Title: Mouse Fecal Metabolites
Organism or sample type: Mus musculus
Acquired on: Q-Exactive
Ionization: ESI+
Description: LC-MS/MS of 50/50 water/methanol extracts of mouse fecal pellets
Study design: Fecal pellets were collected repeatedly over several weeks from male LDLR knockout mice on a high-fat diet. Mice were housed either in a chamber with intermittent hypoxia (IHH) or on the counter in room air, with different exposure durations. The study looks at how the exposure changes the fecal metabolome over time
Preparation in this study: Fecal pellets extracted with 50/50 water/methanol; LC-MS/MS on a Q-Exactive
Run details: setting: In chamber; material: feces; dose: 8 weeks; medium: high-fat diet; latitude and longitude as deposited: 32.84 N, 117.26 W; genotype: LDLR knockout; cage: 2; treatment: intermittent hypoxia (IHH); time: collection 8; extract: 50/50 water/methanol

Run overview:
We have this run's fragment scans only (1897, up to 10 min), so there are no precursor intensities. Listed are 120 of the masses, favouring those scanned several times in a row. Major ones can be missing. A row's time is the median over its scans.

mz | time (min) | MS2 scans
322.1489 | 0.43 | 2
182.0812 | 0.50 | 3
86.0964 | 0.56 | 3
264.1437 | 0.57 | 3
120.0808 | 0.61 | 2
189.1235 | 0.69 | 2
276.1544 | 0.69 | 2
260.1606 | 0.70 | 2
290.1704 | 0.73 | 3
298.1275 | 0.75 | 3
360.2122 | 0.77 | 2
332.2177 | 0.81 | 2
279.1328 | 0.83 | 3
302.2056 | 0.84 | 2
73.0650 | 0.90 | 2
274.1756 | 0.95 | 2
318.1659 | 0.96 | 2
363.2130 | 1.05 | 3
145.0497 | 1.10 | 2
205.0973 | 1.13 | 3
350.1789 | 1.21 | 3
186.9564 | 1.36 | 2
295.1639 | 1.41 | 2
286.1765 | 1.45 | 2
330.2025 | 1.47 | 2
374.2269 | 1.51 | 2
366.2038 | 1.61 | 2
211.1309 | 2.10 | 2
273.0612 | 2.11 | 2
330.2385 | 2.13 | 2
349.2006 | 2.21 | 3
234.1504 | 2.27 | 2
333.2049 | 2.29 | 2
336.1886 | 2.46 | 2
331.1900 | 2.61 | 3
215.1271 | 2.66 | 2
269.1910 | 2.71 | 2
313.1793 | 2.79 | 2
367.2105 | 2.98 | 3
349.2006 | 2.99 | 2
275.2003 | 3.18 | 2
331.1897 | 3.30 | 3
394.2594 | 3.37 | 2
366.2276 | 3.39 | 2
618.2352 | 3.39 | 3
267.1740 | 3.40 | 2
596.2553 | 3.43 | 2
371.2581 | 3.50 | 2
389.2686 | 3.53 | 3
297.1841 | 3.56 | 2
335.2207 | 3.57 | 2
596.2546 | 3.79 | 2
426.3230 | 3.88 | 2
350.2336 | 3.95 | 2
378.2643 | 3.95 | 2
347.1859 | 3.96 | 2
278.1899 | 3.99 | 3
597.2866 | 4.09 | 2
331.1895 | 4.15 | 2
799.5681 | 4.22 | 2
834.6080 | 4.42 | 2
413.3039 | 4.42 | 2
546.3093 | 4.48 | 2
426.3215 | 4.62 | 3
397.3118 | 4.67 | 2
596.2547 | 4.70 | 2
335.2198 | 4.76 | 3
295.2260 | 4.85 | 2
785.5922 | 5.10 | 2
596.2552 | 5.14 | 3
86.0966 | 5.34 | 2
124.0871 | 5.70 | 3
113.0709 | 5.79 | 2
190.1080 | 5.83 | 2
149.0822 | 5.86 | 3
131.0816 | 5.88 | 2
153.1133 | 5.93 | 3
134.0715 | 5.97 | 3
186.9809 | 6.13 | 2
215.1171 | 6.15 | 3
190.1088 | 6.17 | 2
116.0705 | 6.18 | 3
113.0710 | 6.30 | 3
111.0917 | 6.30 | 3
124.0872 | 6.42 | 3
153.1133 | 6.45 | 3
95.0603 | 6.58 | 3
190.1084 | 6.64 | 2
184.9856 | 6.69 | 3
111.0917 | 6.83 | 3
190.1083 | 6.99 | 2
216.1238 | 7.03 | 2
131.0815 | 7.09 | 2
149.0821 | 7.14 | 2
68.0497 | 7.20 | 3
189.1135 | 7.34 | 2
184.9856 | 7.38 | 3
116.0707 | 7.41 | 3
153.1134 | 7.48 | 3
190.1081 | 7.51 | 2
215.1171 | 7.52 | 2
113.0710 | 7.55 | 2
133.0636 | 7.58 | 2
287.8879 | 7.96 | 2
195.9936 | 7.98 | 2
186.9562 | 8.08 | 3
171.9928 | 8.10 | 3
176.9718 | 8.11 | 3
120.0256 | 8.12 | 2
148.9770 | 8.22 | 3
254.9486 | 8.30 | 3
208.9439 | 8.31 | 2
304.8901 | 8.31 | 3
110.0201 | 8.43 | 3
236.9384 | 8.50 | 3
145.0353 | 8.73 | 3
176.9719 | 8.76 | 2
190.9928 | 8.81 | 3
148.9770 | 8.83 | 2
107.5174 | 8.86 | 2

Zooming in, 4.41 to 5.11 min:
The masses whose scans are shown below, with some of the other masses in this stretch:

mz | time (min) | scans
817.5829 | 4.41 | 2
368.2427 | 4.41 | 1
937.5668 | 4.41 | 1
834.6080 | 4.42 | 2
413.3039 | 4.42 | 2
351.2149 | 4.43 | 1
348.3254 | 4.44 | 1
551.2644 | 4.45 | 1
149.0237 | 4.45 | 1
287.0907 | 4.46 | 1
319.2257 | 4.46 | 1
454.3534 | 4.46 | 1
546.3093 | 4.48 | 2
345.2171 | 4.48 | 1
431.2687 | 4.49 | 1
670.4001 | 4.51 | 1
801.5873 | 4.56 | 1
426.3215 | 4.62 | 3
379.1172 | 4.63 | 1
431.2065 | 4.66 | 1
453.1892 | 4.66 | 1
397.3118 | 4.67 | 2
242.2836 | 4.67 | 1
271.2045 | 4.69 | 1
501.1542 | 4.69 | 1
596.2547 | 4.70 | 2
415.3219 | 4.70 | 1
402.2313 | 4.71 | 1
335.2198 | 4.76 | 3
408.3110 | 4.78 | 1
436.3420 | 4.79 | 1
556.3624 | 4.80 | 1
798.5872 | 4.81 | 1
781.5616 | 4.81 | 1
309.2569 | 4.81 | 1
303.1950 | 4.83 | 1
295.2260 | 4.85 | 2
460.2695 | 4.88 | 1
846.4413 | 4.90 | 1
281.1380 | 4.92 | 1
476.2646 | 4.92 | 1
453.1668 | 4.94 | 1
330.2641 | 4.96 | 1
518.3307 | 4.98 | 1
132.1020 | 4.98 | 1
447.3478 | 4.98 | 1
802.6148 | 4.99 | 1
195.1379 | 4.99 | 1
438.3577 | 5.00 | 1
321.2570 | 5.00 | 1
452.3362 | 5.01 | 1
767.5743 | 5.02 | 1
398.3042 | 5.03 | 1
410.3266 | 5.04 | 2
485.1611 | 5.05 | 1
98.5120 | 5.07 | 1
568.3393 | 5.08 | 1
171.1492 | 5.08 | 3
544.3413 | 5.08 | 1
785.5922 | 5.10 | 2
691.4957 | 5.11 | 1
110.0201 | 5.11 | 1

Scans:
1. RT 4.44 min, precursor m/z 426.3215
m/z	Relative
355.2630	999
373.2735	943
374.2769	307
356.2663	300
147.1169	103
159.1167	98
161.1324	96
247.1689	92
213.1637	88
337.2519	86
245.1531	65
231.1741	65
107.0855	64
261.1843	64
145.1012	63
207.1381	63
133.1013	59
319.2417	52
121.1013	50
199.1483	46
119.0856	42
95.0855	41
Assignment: [M+NH4]+, C24H40O5, C1C(O)C2C(CC(O)C3(C)C(C(C)CCC(=O)O)CCC23)C2(C)CCC(O)CC12, cholic acid [level 2]. Belongs to Lipids and lipid-like molecules > Steroids and steroid derivatives.
Peaks: 95.0855 C7H11+ | 107.0855 C8H11+ | 119.0856 C9H11+ | 121.1013 C9H13+ | 133.1013 C10H13+ | 145.1012 C11H13+ | 147.1169 C11H15+ | 159.1167 C12H15+ | 161.1324 C12H17+ | 199.1483 C15H19+ | 213.1637 C16H21+ | 337.2519 C24H33O+ | 355.2630 C24H35O2+ | 373.2735 C24H37O3+ (loss of 2 H2O + NH3)

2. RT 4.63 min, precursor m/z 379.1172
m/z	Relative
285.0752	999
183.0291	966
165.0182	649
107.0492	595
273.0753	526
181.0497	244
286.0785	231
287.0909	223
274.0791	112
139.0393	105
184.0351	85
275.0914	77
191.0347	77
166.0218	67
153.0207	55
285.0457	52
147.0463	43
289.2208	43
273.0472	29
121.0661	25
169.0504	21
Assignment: Likely formula C22H18O6 ([M+H]+, ion C22H19O6+). Estimated probability 0.98. Likely class: Diarylheptanoids.
Candidates for C22H18O6 [M+H]+, with the chance of each: Phelligrin A, O=C1CC(c2ccc(O)cc2)Oc2cc(O)c(Cc3ccccc3O)c(O)c21, p=0.13 | O=C1CC(c2ccc(O)cc2)Oc2c(Cc3ccccc3O)c(O)cc(O)c21 (in silico), p=0.04 | something else, p=0.83
Peaks: 107.0492 C7H7O+ | 139.0393 C7H7O3+ | 165.0182 C8H5O4+ | 181.0497 C9H9O4+ (loss of C13H10O2) | 183.0291 C8H7O5+ (loss of C14H12O) | 191.0347 C10H7O4+ (loss of C12H12O2) | 273.0753 C15H13O5+ (loss of C7H6O) | 275.0914 C15H15O5+ (loss of C7H4O) | 285.0752 C16H13O5+ (loss of C6H6O) | 287.0909 C16H15O5+ (loss of C6H4O)

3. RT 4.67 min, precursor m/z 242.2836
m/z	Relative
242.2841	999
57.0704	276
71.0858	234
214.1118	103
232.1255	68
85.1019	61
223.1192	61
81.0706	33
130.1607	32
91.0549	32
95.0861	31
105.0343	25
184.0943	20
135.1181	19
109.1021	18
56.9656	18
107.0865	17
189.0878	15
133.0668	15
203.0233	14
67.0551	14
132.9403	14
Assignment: Ion formula C16H36N+; adduct and structure open. Estimated probability 1.00. Likely class: Organonitrogen compounds.
Peaks: 57.0704 C4H9+ (loss of C12H27N) | 71.0858 C5H11+ (loss of C11H25N) | 85.1019 C6H13+ (loss of C10H23N) | 242.2841 C16H36N+ (precursor)

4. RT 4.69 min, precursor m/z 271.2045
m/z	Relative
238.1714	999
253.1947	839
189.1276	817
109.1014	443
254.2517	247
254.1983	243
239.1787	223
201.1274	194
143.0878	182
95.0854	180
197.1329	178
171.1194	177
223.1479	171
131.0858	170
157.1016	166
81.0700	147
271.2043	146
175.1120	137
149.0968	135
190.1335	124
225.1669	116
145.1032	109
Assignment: Ion formula C19H27O+; adduct and structure open. Estimated probability 1.00.
Peaks: 81.0700 C6H9+ (loss of C13H18O) | 95.0854 C7H11+ (loss of C12H16O) | 109.1014 C8H13+ (loss of C11H14O) | 131.0858 C10H11+ (loss of C9H16O) | 149.0968 C10H13O+ (loss of C9H14) | 157.1016 C12H13+ (loss of C7H14O) | 175.1120 C12H15O+ (loss of C7H12) | 189.1276 C13H17O+ (loss of C6H10) | 197.1329 C15H17+ (loss of C4H10O) | 201.1274 C14H17O+ (loss of C5H10) | 223.1479 C17H19+ | 238.1714 C18H22+• | 239.1787 C18H23+ (loss of CH4O) | 253.1947 C19H25+ (loss of H2O) | 271.2043 C19H27O+ (precursor)

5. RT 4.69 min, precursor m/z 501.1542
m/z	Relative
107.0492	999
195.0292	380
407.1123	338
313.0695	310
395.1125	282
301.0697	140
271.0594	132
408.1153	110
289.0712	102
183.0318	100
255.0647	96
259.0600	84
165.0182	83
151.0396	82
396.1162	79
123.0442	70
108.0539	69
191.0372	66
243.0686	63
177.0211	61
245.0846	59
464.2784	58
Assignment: Likely formula C29H24O8 ([M+H]+, ion C29H25O8+). Estimated probability 0.96. Likely class: Diarylheptanoids.
Candidates for C29H24O8 [M+H]+, with the chance of each: gericudranin D, O=C1c2c(O)c(Cc3ccc(O)cc3)c(O)c(Cc3ccc(O)cc3)c2OC(c2ccc(O)cc2)C1O, p=0.13 | something else, p=0.87
Peaks: 107.0492 C7H7O+ | 123.0442 C7H7O2+ | 151.0396 C8H7O3+ | 165.0182 C8H5O4+ | 195.0292 C9H7O5+ | 255.0647 C15H11O4+ | 259.0600 C14H11O5+ | 271.0594 C15H11O5+ | 289.0712 C15H13O6+ | 301.0697 C16H13O6+ | 313.0695 C17H13O6+ (loss of C12H12O2) | 395.1125 C22H19O7+ (loss of C7H6O) | 407.1123 C23H19O7+ (loss of C6H6O)

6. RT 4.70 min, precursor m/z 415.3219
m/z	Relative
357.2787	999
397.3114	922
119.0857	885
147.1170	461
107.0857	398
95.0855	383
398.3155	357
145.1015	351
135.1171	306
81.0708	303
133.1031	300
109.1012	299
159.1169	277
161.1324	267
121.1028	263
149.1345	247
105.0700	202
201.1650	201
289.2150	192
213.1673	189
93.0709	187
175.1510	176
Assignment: Ion formula C27H43O3+; adduct and structure open. Estimated probability 1.00. Likely class: Steroids and steroid derivatives.
Peaks: 81.0708 C6H9+ | 93.0709 C7H9+ | 95.0855 C7H11+ | 105.0700 C8H9+ | 107.0857 C8H11+ | 109.1012 C8H13+ | 119.0857 C9H11+ | 135.1171 C10H15+ | 145.1015 C11H13+ | 147.1170 C11H15+ | 159.1169 C12H15+ | 161.1324 C12H17+ | 201.1650 C15H21+ | 289.2150 C19H29O2+ (loss of C8H14O) | 357.2787 C24H37O2+ (loss of C3H6O) | 397.3114 C27H41O2+ (loss of H2O)

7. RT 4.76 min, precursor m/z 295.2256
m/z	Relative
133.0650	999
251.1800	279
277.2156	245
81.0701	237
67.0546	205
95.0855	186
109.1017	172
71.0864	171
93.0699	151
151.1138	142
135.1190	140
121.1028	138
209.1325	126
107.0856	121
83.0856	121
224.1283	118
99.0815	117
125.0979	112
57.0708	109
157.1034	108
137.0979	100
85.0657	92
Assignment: Likely formula C18H30O3 ([M+H]+, ion C18H31O3+). Estimated probability 0.87.
Peaks: 57.0708 C4H9+ | 67.0546 C5H7+ | 71.0864 C5H11+ | 81.0701 C6H9+ | 83.0856 C6H11+ | 85.0657 C5H9O+ | 93.0699 C7H9+ | 95.0855 C7H11+ | 99.0815 C6H11O+ (loss of C12H20O2) | 107.0856 C8H11+ (loss of C10H20O3) | 109.1017 C8H13+ (loss of C10H18O3) | 133.0650 C9H9O+ | 277.2156 C18H29O2+ (loss of H2O)

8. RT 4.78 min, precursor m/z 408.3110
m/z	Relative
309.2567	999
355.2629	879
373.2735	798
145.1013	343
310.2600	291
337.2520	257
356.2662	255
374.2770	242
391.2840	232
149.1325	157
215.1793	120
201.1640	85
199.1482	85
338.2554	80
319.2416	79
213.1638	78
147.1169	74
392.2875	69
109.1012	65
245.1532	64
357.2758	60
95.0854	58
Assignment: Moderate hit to 12-Ketolithocholic acid, CC(CCC(=O)O)C1CCC2C3CCC4CC(O)CCC4(C)C3CC(=O)C12C; C24H38O4 as [M+NH4]+. The formula is firmer than the structure. Compound class: Steroids and steroid derivatives.
Peaks: 95.0854 C7H11+ | 109.1012 C8H13+ | 145.1013 C11H13+ | 147.1169 C11H15+ | 149.1325 C11H17+ | 199.1482 C15H19+ | 201.1640 C15H21+ | 213.1638 C16H21+ | 215.1793 C16H23+ (loss of C8H19NO4) | 309.2567 C23H33+ | 337.2520 C24H33O+ | 355.2629 C24H35O2+ (loss of 2 H2O + NH3) | 373.2735 C24H37O3+ (loss of H2O + NH3) | 391.2840 C24H39O4+ (loss of NH3)

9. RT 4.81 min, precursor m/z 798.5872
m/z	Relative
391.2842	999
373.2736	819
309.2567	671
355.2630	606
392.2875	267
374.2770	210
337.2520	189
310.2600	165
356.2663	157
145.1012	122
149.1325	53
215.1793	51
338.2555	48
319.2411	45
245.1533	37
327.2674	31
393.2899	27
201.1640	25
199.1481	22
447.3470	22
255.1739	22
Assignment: Elutes with scan 8, and the two masses fit one molecule, C24H38O4, as [M+NH4]+ there and [2M+NH4]+ here. That would make the ion C48H80NO8+.
Peaks: 145.1012 C11H13+ | 149.1325 C11H17+ | 215.1793 C16H23+ | 309.2567 C23H33+ | 319.2411 C24H31+ | 337.2520 C24H33O+ | 355.2630 C24H35O2+ | 373.2736 C24H37O3+ | 391.2842 C24H39O4+

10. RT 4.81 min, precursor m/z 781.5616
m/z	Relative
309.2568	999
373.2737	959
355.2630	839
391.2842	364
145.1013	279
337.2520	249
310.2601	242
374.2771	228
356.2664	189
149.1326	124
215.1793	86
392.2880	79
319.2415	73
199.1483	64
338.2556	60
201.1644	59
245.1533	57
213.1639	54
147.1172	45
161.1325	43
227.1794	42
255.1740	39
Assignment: Comes out with scan 8, and together they fit one molecule, C24H38O4, as [M+NH4]+ there and [2M+H]+ here. The ion is then C48H77O8+.
Peaks: 145.1013 C11H13+ | 147.1172 C11H15+ | 149.1326 C11H17+ | 161.1325 C12H17+ | 199.1483 C15H19+ | 201.1644 C15H21+ | 213.1639 C16H21+ | 215.1793 C16H23+ | 227.1794 C17H23+ | 245.1533 C16H21O2+ | 309.2568 C23H33+ | 319.2415 C24H31+ | 337.2520 C24H33O+ | 355.2630 C24H35O2+ | 373.2737 C24H37O3+ | 391.2842 C24H39O4+

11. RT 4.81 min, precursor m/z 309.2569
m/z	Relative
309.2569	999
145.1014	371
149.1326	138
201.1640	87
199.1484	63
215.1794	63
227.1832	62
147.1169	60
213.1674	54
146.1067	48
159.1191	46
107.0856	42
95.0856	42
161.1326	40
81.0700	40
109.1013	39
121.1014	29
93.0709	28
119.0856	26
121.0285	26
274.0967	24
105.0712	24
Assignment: Ion formula C23H33+; adduct and structure open. Possibly formed in the source. Estimated probability 0.92.
Peaks: 81.0700 C6H9+ | 93.0709 C7H9+ | 95.0856 C7H11+ | 107.0856 C8H11+ | 109.1013 C8H13+ | 119.0856 C9H11+ (loss of C14H22) | 121.1014 C9H13+ (loss of C14H20) | 145.1014 C11H13+ (loss of C12H20) | 147.1169 C11H15+ (loss of C12H18) | 149.1326 C11H17+ (loss of C12H16) | 161.1326 C12H17+ (loss of C11H16) | 199.1484 C15H19+ (loss of C8H14) | 201.1640 C15H21+ (loss of C8H12) | 215.1794 C16H23+ (loss of C7H10) | 309.2569 C23H33+ (precursor)

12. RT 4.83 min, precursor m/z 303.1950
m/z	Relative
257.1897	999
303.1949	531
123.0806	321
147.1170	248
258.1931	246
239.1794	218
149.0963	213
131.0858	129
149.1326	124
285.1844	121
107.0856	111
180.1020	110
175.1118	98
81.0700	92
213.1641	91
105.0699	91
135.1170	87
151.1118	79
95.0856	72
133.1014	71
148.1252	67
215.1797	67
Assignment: Likely formula C19H26O3 ([M+H]+, ion C19H27O3+). Estimated probability 0.93.
Candidates for C19H26O3 [M+H]+, with the chance of each: CC12CCCC3(OC1=O)C2CCC12CC(=O)C(CCC13C)C2, p=0.13 | CC12CCCC3(COC1=O)C1CCC4CC1(CCC23)CC4=O, p=0.11 | something else, p=0.76
Peaks: 81.0700 C6H9+ | 95.0856 C7H11+ | 105.0699 C8H9+ (loss of C11H18O3) | 107.0856 C8H11+ (loss of C11H16O3) | 123.0806 C8H11O+ (loss of C11H16O2) | 131.0858 C10H11+ (loss of C9H16O3) | 133.1014 C10H13+ (loss of C9H14O3) | 135.1170 C10H15+ (loss of C9H12O3) | 147.1170 C11H15+ (loss of C8H12O3) | 149.0963 C10H13O+ (loss of C9H14O2) | 149.1326 C11H17+ (loss of C8H10O3) | 151.1118 C10H15O+ (loss of C9H12O2) | 175.1118 C12H15O+ (loss of C7H12O2) | 213.1641 C16H21+ (loss of C3H6O3) | 215.1797 C16H23+ (loss of C3H4O3) | 239.1794 C18H23+ (loss of CH2O2 + H2O) | 257.1897 C18H25O+ (loss of CH2O2) | 285.1844 C19H25O2+ (loss of H2O) | 303.1949 C19H27O3+ (precursor)

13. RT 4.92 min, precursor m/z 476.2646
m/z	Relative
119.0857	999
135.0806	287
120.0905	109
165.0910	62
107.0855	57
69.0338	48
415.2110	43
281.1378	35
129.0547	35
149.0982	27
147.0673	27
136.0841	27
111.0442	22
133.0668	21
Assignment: By mass alone: 119.0857 C9H11+, 107.0855 C8H11+. No formula scored well. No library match.

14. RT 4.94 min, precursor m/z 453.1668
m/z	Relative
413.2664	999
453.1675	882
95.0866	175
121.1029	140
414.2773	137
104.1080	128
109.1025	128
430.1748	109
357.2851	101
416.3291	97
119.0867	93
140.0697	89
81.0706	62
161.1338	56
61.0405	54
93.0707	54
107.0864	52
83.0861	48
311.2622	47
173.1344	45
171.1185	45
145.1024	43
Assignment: By mass alone: 119.0867 C9H11+, 107.0864 C8H11+, 104.1080 C5H14NO+, 95.0866 C7H11+, 93.0707 C7H9+, 81.0706 C6H9+. No formula scored well. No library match.

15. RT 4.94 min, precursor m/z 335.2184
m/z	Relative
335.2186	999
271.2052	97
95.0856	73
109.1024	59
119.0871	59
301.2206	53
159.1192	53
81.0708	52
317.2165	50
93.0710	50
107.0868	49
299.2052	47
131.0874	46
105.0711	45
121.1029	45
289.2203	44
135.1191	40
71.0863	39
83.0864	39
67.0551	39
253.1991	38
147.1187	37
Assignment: Tentative composition C18H32NaO4+. This scan alone may not settle the call.

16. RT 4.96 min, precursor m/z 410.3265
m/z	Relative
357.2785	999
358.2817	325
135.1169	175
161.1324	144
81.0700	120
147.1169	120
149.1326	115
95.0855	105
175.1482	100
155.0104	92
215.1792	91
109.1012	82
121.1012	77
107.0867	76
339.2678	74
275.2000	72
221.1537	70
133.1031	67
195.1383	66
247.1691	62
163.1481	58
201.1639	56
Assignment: Likely Deoxycholic acid, CC(CCC(=O)O)C1CCC2C3CCC4CC(O)CCC4(C)C3CC(O)C12C or a close isomer (C24H40O4, [M+NH4]+). Estimated probability 0.85. Likely class: Steroids and steroid derivatives.
Candidates for C24H40O4 [M+NH4]+, with the chance of each: Deoxycholic acid, CC(CCC(=O)O)C1CCC2C3CCC4CC(O)CCC4(C)C3CC(O)C12C, p=0.41 | Hyodeoxycholic acid, CC(CCC(=O)O)C1CCC2C3CC(O)C4CC(O)CCC4(C)C3CCC12C, p=0.08 | ChenoDeoxyCholic acid, CC(CCC(=O)O)C1CCC2C3C(O)CC4CC(O)CCC4(C)C3CCC12C, p=0.08 | CC(CCC(=O)O)C1CCC2C3CCC4CC(O)CCC4(C)C3C(O)CC12C, p=0.04 | 11beta,12beta-Dihydroxy-5beta-cholan-24-oic Acid, CC(CCC(=O)O)C1CCC2C3CCC4CCCCC4(C)C3C(O)C(O)C12C, p=0.04 | something else, p=0.35
Peaks: 81.0700 C6H9+ | 95.0855 C7H11+ | 107.0867 C8H11+ | 109.1012 C8H13+ | 121.1012 C9H13+ | 135.1169 C10H15+ | 147.1169 C11H15+ | 149.1326 C11H17+ | 161.1324 C12H17+ | 163.1481 C12H19+ | 175.1482 C13H19+ | 195.1383 C12H19O2+ | 201.1639 C15H21+ | 215.1792 C16H23+ | 221.1537 C14H21O2+ (loss of C10H23NO2) | 339.2678 C24H35O+ | 357.2785 C24H37O2+ (loss of 2 H2O + NH3)

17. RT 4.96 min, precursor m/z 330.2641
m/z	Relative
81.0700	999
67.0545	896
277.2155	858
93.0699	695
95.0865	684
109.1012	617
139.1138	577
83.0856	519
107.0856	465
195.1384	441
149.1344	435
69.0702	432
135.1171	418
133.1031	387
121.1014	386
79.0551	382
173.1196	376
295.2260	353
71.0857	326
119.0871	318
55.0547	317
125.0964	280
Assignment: Ion formula C18H36NO4+; adduct and structure open. This scan alone may not settle the call. Estimated probability 0.98.
Peaks: 55.0547 C4H7+ | 67.0545 C5H7+ | 69.0702 C5H9+ | 71.0857 C5H11+ | 79.0551 C6H7+ | 81.0700 C6H9+ | 83.0856 C6H11+ | 93.0699 C7H9+ | 95.0865 C7H11+ | 107.0856 C8H11+ | 109.1012 C8H13+ | 121.1014 C9H13+ | 125.0964 C8H13O+ | 135.1171 C10H15+ | 173.1196 C12H15N+• | 277.2155 C18H29O2+ (loss of 2 H2O + NH3) | 295.2260 C18H31O3+ (loss of H2O + NH3)

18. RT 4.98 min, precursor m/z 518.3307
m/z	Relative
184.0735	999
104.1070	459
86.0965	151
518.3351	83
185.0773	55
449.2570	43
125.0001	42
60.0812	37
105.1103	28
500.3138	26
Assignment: By mass alone: 104.1070 C5H14NO+, 86.0965 C5H12N+. Possible markers: 104.1070 (choline). Tentative formulas, best first: C24H49NNaO9+ 0.08. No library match.

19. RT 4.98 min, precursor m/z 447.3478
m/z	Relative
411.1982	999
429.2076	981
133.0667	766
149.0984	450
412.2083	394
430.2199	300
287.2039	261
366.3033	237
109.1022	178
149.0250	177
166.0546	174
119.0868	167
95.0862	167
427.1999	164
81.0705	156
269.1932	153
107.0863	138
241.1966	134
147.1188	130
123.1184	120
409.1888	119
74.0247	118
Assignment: Tentative composition C28H47O4+. This scan alone may not settle the call. Much of the strong signal is not assigned to this ion.

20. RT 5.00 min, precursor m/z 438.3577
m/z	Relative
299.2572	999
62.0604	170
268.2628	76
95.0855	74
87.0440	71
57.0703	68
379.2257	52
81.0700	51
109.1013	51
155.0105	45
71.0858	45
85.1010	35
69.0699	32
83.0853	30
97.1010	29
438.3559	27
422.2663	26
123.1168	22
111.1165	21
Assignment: Tentative composition C26H48NO4+. This scan alone may not settle the call. Estimated probability 0.73.
Peaks: 57.0703 C4H9+ | 62.0604 C2H8NO+ | 71.0858 C5H11+ | 81.0700 C6H9+ | 87.0440 C4H7O2+ | 95.0855 C7H11+ | 109.1013 C8H13+ | 268.2628 C17H34NO+ (loss of C9H14O3) | 299.2572 C18H35O3+ (loss of C8H13NO) | 438.3559 C26H48NO4+ (precursor)

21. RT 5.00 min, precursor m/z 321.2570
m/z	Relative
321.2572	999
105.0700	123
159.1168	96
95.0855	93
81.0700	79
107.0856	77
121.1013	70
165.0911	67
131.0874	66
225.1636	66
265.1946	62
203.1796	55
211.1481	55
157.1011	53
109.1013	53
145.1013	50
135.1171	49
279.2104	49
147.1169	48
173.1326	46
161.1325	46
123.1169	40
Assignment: Tentative composition C24H33+. This spectrum alone may not be enough to confirm it. Estimated probability 0.67.
Candidates for C24H36O2 [M+H-2H2O]+, with the chance of each: CC12CCC(O)CC1=CC(O)C1C2CCC2(C)C(C3=CCCC3)CCC12, p=0.23 | CC#CC(C)(O)C1CCC2C3CC=C4CC(O)CCC4(C)C3CCC21C, p=0.05 | CC12CCC(C3=CCCC3)CC1=CC(O)C1C2CCC2(C)C(O)CCC12, p=0.05 | something else, p=0.67
Peaks: 81.0700 C6H9+ | 95.0855 C7H11+ | 105.0700 C8H9+ | 107.0856 C8H11+ | 109.1013 C8H13+ | 121.1013 C9H13+ | 123.1169 C9H15+ (loss of C15H18) | 135.1171 C10H15+ (loss of C14H18) | 145.1013 C11H13+ (loss of C13H20) | 147.1169 C11H15+ (loss of C13H18) | 157.1011 C12H13+ (loss of C12H20) | 159.1168 C12H15+ (loss of C12H18) | 161.1325 C12H17+ (loss of C12H16) | 173.1326 C13H17+ (loss of C11H16) | 203.1796 C15H23+ (loss of C9H10) | 211.1481 C16H19+ (loss of C8H14) | 225.1636 C17H21+ (loss of C7H12) | 265.1946 C20H25+ (loss of C4H8) | 279.2104 C21H27+ (loss of C3H6) | 321.2572 C24H33+ (precursor)

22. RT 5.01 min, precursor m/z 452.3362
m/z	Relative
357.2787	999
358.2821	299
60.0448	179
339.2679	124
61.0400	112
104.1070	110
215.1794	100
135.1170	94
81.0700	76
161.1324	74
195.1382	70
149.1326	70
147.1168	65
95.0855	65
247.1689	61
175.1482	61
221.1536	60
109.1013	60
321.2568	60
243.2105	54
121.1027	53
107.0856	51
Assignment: Likely formula C26H42O5 ([M+NH4]+, ion C26H46NO5+). Estimated probability 0.94. Likely class: Steroids and steroid derivatives.
Candidates for C26H42O5 [M+NH4]+, with the chance of each: CC(=O)OC1CC2CC(O)CCC2(C)C2CCC3(C)C(C(C)CCC(=O)O)CCC3C12, p=0.11 | CC(=O)OC1CCC2(C)C(CCC3C2CC(O)C2(C)C(C(C)CCC(=O)O)CCC32)C1, p=0.10 | CC(=O)OC1CCC2(C)C(C1)CC(O)C1C2CCC2(C)C(C(C)CCC(=O)O)CCC12, p=0.09 | CC(=O)OC1CC2C(CCC3CC(O)CCC32C)C2CCC(C(C)CCC(=O)O)C12C, p=0.05 | something else, p=0.65
Peaks: 81.0700 C6H9+ | 95.0855 C7H11+ | 107.0856 C8H11+ | 109.1013 C8H13+ | 135.1170 C10H15+ | 147.1168 C11H15+ | 149.1326 C11H17+ | 161.1324 C12H17+ | 175.1482 C13H19+ | 195.1382 C12H19O2+ | 215.1794 C16H23+ | 221.1536 C14H21O2+ | 243.2105 C18H27+ | 247.1689 C16H23O2+ | 321.2568 C24H33+ | 339.2679 C24H35O+ | 357.2787 C24H37O2+

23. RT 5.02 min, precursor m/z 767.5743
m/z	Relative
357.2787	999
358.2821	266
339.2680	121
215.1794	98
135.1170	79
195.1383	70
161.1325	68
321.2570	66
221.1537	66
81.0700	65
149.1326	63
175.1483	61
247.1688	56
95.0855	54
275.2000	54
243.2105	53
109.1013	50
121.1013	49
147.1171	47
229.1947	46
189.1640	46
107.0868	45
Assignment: Likely formula C48H78O7 ([M+H]+, ion C48H79O7+). Estimated probability 0.88. Likely class: Steroids and steroid derivatives.
Candidates for C48H78O7 [M+H]+, with the chance of each: CC(CCC(=O)OC1CCC2(C)C(C1)CC(O)C1C2CCC2(C)C(C(C)CCC(=O)O)CCC12)C1CCC2C3C(O)CC4CC(O)CCC4(C)C3CCC12C, p=0.12 | CC(CCC(=O)OC1CCC2(C)C(CCC3C2CC(O)C2(C)C(C(C)CCC(=O)O)CCC32)C1)C1CCC2C3CCC4CC(O)CCC4(C)C3CC(O)C12C, p=0.08 | CC(CCC(=O)O)C1CCC2C3C(O)CC4CC(OC(=O)CCC(C)C5CCC6C7CCC8CC(O)CCC8(C)C7CC(O)C56C)CCC4(C)C3CCC12C, p=0.03 | CC(CCC(=O)OC1CCC2(C)C(C1)CC(O)C1C2CCC2(C)C(C(C)CCC(=O)O)CCC12)C1CCC2C3CC(O)C4CC(O)CCC4(C)C3CCC12C, p=0.03 | CC(CCC(=O)OC1CC2CC(O)CCC2(C)C2CCC3(C)C(C(C)CCC(=O)O)CCC3C12)C1CCC2C3C(O)CC4CC(O)CCC4(C)C3CCC12C, p=0.03 | something else, p=0.71
Peaks: 81.0700 C6H9+ | 95.0855 C7H11+ | 109.1013 C8H13+ | 121.1013 C9H13+ | 135.1170 C10H15+ | 147.1171 C11H15+ | 149.1326 C11H17+ | 161.1325 C12H17+ | 175.1483 C13H19+ | 189.1640 C14H21+ | 195.1383 C12H19O2+ | 215.1794 C16H23+ | 221.1537 C14H21O2+ | 229.1947 C17H25+ | 243.2105 C18H27+ | 247.1688 C16H23O2+ | 275.2000 C18H27O2+ | 321.2570 C24H33+ | 339.2680 C24H35O+ | 357.2787 C24H37O2+

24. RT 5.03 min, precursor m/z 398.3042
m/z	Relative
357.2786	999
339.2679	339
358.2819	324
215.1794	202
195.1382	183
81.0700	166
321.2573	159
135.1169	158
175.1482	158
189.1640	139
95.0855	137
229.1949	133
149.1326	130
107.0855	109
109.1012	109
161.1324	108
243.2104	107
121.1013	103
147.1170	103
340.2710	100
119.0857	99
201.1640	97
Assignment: Tentative composition C26H40NO2+. Estimated probability 0.65.
Candidates for C26H43NO4 [M+H-2H2O]+, with the chance of each: CC(=O)NC1CC2CC(O)CCC2(C)C2CCC3(C)C(C(C)CCC(=O)O)CCC3C12, p=0.10 | CC(=O)NC1CCC2(C)C(C1)CC(O)C1C2CCC2(C)C(C(C)CCC(=O)O)CCC12 (in silico), p=0.07 | something else, p=0.83
Peaks: 81.0700 C6H9+ | 95.0855 C7H11+ | 107.0855 C8H11+ | 109.1012 C8H13+ | 119.0857 C9H11+ | 121.1013 C9H13+ | 135.1169 C10H15+ | 147.1170 C11H15+ | 149.1326 C11H17+ | 161.1324 C12H17+ | 175.1482 C13H19+ | 189.1640 C14H21+ | 195.1382 C12H19O2+ | 201.1640 C15H21+ (loss of C11H19NO2) | 215.1794 C16H23+ (loss of C10H17NO2) | 229.1949 C17H25+ (loss of C9H15NO2) | 243.2104 C18H27+ (loss of C8H13NO2) | 321.2573 C24H33+ (loss of C2H7NO2) | 339.2679 C24H35O+ (loss of C2H5NO) | 357.2786 C24H37O2+ (loss of C2H3N)

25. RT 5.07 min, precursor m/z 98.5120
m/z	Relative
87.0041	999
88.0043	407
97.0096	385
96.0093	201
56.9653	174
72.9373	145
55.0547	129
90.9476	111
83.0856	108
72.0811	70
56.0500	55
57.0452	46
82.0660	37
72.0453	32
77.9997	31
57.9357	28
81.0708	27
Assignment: No formula scored well. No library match.

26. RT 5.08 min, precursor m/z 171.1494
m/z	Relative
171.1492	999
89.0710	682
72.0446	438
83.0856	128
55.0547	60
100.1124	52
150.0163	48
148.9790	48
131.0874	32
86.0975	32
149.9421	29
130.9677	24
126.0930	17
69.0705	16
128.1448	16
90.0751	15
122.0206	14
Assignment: Likely formula C9H18N2O ([M+H]+, ion C9H19N2O+). Estimated probability 0.88.
Candidates for C9H18N2O [M+H]+, with the chance of each: 3-Cyclohexyl-1,1-dimethylurea, CN(C)C(=O)NC1CCCCC1, p=0.16 | something else, p=0.84
Peaks: 55.0547 C4H7+ (loss of C5H12N2O) | 72.0446 C3H6NO+ (loss of C6H13N) | 83.0856 C6H11+ (loss of C3H8N2O) | 86.0975 C5H12N+ (loss of C4H7NO) | 89.0710 C3H9N2O+ (loss of C6H10) | 100.1124 C6H14N+ (loss of C3H5NO) | 171.1492 C9H19N2O+ (precursor)

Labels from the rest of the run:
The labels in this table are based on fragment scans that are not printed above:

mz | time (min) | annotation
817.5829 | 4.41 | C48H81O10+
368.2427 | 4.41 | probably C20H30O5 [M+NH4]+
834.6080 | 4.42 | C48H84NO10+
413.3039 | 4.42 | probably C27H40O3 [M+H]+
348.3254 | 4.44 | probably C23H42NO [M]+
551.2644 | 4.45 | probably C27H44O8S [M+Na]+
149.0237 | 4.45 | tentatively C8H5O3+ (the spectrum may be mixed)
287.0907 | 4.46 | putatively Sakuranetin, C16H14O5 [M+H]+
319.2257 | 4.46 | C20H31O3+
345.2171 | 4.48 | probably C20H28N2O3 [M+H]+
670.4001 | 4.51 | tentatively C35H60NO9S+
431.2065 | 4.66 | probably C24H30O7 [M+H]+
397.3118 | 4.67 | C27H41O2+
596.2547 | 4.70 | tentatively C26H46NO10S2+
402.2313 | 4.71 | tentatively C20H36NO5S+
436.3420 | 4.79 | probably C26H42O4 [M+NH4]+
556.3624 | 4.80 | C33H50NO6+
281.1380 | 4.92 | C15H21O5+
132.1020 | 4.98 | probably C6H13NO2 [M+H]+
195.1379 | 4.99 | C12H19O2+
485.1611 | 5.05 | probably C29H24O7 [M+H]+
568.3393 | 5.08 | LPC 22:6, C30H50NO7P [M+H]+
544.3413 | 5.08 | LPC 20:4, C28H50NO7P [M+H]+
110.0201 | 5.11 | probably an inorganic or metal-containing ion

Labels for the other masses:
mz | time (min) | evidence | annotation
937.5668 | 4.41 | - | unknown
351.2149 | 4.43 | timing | probably [M+H]+ of the molecule that gives 368.2427 (C20H30O5)
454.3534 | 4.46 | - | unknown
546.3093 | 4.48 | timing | probably [M+NH4]+ of the molecule that gives 551.2644 (C27H44O8S)
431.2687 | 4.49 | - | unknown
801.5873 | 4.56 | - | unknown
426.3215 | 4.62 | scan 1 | putatively cholic acid, C24H40O5 [M+NH4]+
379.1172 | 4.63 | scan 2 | probably C22H18O6 [M+H]+
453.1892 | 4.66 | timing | probably [M+Na]+ of the molecule that gives 431.2065 (C24H30O7)
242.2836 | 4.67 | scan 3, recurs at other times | C16H36N+ (perhaps background, or a peak's tail)
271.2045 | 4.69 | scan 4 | C19H27O+
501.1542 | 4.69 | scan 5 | probably C29H24O8 [M+H]+
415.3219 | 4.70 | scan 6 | C27H43O3+
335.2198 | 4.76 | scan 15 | tentatively C18H32NaO4+
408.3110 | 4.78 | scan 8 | tentatively 12-Ketolithocholic acid or an isomer, C24H38O4 [M+NH4]+
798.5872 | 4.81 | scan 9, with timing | probably [2M+NH4]+ of the molecule that gives 408.3110 (tentatively 12-Ketolithocholic acid or an isomer)
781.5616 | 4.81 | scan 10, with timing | probably [2M+H]+ of the molecule that gives 408.3110 (tentatively 12-Ketolithocholic acid or an isomer)
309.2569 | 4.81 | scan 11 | probably C23H33+
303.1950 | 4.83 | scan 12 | probably C19H26O3 [M+H]+
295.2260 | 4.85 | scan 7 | probably C18H30O3 [M+H]+
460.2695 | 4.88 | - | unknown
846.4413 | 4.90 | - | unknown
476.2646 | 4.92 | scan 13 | unknown
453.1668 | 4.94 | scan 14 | unknown
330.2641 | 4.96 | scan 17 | probably C18H36NO4+
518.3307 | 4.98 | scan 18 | unknown
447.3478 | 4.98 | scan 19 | tentatively C28H47O4+ (the spectrum may be mixed)
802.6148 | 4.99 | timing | probably [2M+NH4]+ of the molecule that gives 410.3266 (likely Deoxycholic acid or an isomer)
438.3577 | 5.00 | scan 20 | tentatively C26H48NO4+
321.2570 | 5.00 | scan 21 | tentatively C24H33+
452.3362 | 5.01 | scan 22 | probably C26H42O5 [M+NH4]+
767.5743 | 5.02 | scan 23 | probably C48H78O7 [M+H]+
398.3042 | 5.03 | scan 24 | tentatively C26H40NO2+
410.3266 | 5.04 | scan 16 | likely Deoxycholic acid or an isomer, C24H40O4 [M+NH4]+
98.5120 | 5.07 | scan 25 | unknown
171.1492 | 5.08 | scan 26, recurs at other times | probably C9H18N2O [M+H]+ (perhaps background, or a peak's tail)
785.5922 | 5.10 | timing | probably [2M+H]+ of the molecule that gives 410.3266 (likely Deoxycholic acid or an isomer)
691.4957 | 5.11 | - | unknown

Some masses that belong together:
- At 4.41 min, 2 masses probably come from one molecule, C20H30O5: 368.2427 [M+NH4]+ and 351.2149 [M+H]+.
- At 4.45 min, 2 masses probably come from one molecule, C27H44O8S: 551.2644 [M+Na]+ and 546.3093 [M+NH4]+.
- At 4.66 min, 2 masses probably come from one molecule, C24H30O7: 431.2065 [M+H]+ and 453.1892 [M+Na]+.
- At 4.78 min, 3 masses probably come from one molecule, tentatively 12-Ketolithocholic acid or an isomer (C24H38O4): 408.3110 [M+NH4]+, 781.5616 [2M+H]+ and 798.5872 [2M+NH4]+.
- At 5.04 min, 3 masses probably come from one molecule, likely Deoxycholic acid or an isomer (C24H40O4): 410.3266 [M+NH4]+, 785.5922 [2M+H]+ and 802.6148 [2M+NH4]+.